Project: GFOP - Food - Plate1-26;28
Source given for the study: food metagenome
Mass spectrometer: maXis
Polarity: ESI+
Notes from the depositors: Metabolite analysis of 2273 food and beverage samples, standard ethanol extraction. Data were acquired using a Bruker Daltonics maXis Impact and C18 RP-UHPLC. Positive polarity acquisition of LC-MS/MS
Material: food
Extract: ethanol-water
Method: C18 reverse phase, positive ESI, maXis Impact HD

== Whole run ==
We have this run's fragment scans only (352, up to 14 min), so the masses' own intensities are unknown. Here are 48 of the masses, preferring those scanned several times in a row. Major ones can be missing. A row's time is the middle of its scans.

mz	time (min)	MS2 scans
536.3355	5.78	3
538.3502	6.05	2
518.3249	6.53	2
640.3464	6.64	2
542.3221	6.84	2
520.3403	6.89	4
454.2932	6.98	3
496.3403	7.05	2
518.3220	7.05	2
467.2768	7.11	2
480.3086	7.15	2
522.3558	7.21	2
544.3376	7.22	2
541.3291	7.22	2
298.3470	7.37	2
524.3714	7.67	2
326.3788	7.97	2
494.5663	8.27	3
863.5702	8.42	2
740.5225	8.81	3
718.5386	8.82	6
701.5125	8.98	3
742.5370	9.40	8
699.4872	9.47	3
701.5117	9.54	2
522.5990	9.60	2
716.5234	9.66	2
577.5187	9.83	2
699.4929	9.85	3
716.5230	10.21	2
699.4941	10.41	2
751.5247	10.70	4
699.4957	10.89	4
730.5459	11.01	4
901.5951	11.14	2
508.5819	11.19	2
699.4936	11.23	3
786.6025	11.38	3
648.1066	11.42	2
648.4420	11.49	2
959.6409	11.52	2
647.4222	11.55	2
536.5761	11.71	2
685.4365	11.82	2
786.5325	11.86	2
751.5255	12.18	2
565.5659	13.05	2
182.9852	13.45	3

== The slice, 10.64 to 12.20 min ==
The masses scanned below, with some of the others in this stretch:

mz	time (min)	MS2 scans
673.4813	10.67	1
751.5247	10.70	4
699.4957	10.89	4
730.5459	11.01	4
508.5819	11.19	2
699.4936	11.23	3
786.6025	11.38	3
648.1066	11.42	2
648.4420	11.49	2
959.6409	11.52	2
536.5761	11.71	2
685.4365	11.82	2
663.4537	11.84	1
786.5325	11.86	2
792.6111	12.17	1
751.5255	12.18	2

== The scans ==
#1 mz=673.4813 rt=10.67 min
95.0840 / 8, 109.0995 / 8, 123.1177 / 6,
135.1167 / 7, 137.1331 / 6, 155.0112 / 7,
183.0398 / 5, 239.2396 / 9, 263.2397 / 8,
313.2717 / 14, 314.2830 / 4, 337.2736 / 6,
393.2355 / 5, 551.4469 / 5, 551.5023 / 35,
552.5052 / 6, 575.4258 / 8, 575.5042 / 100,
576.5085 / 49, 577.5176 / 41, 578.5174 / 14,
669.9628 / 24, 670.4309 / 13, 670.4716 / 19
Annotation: C37H70O8P+; most likely C37H69O8P as [M+H]+. No structure assigned. Likely class: Glycerophospholipids. This scan alone may not settle the call.
Fragment ions:
123.1177 C9H15+
135.1167 C10H15+
137.1331 C10H17+
155.0112 C3H8O5P+
337.2736 C21H37O3+
551.5023 C35H67O4+
575.5042 C37H67O4+ (H3PO4 lost)
577.5176 C37H69O4+ (HO4P lost)

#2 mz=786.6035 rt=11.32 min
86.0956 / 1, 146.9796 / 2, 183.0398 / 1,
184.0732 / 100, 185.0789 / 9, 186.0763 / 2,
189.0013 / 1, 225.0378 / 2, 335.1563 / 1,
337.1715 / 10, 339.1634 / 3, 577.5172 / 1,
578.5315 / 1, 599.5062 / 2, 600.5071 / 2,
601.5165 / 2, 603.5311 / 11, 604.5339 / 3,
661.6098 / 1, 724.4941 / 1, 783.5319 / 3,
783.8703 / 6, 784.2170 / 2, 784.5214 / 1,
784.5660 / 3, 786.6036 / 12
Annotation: Fragments are those of a phosphatidylcholine. Mass fits PC 36:2, C44H84NO8P, as [M+H]+. Sum composition; the individual chains are not resolved.

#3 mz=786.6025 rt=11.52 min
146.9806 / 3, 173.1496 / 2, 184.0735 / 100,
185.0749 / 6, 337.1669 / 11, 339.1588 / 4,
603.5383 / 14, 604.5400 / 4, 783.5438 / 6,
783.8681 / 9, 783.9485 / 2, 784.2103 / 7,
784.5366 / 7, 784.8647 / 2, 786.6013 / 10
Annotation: Composition C44H85NO8P+; not identified further. Likely class: Glycerophospholipids.
Fragment ions:
603.5383 C42H69NO+•
786.6013 precursor

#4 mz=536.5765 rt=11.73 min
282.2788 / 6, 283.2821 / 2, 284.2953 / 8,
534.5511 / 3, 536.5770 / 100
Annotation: Composition C36H74NO+; not identified further.
Fragment ions:
282.2788 C18H36NO+
284.2953 C18H38NO+
536.5770 precursor
Structure candidates for C36H73NO [M+H]+, most likely first:
N-octadecyloctadecanamide, CCCCCCCCCCCCCCCCCCNC(=O)CCCCCCCCCCCCCCCCC: 33%
16-methyl-N-(16-methylheptadecyl)heptadecanamide, CC(C)CCCCCCCCCCCCCCCNC(=O)CCCCCCCCCCCCCCC(C)C: 5%
something else: 62%

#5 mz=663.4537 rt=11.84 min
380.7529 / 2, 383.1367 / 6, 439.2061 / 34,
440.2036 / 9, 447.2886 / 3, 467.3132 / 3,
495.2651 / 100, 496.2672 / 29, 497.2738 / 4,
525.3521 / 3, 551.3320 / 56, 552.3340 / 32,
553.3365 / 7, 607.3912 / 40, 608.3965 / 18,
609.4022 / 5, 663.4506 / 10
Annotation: [M+H]+ of Tris(2,4-di-tert-butylphenyl)phosphate (C42H63O4P); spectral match. CC(C)(C)c1ccc(OP(=O)(Oc2ccc(C(C)(C)C)cc2C(C)(C)C)Oc2ccc(C(C)(C)C)cc2C(C)(C)C)c(C(C)(C)C)c1 No standard was run, so an isomer is possible. Class: Organic phosphoric acids and derivatives.
Fragment ions:
495.2651 C30H40O4P+
607.3912 C38H56O4P+ (C4H8 lost)
663.4506 precursor

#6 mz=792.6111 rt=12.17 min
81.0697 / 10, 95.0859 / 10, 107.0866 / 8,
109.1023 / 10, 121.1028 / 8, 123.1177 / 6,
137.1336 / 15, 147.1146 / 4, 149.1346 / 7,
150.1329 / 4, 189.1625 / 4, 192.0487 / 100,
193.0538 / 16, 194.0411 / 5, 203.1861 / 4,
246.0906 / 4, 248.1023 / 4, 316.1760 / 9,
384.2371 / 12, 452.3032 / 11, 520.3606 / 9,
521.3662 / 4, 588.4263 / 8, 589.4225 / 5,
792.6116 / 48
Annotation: Small ions: 95.0859 C7H11+, 81.0697 C6H9+.

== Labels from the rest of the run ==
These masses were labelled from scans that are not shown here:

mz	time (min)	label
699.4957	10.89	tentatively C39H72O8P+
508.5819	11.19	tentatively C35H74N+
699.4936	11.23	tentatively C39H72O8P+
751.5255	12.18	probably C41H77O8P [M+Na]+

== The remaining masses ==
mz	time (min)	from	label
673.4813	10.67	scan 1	probably C37H69O8P [M+H]+
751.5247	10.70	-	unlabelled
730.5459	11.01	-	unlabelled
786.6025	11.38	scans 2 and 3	PC 36:2, C44H84NO8P [M+H]+
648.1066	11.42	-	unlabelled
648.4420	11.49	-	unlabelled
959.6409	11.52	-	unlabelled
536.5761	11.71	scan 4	C36H74NO+
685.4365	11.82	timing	probably [M+Na]+ of the molecule that gives 663.4537 (putatively Tris(2,4-di-tert-butylphenyl)phosphate), usually a lab contaminant
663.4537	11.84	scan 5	putatively Tris(2,4-di-tert-butylphenyl)phosphate, C42H63O4P [M+H]+, usually a lab contaminant
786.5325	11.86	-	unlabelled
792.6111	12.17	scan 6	unlabelled

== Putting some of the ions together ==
- At 11.84 min, 2 masses probably come from one molecule, putatively Tris(2,4-di-tert-butylphenyl)phosphate (C42H63O4P), usually a lab contaminant: 663.4537 [M+H]+ and 685.4365 [M+Na]+.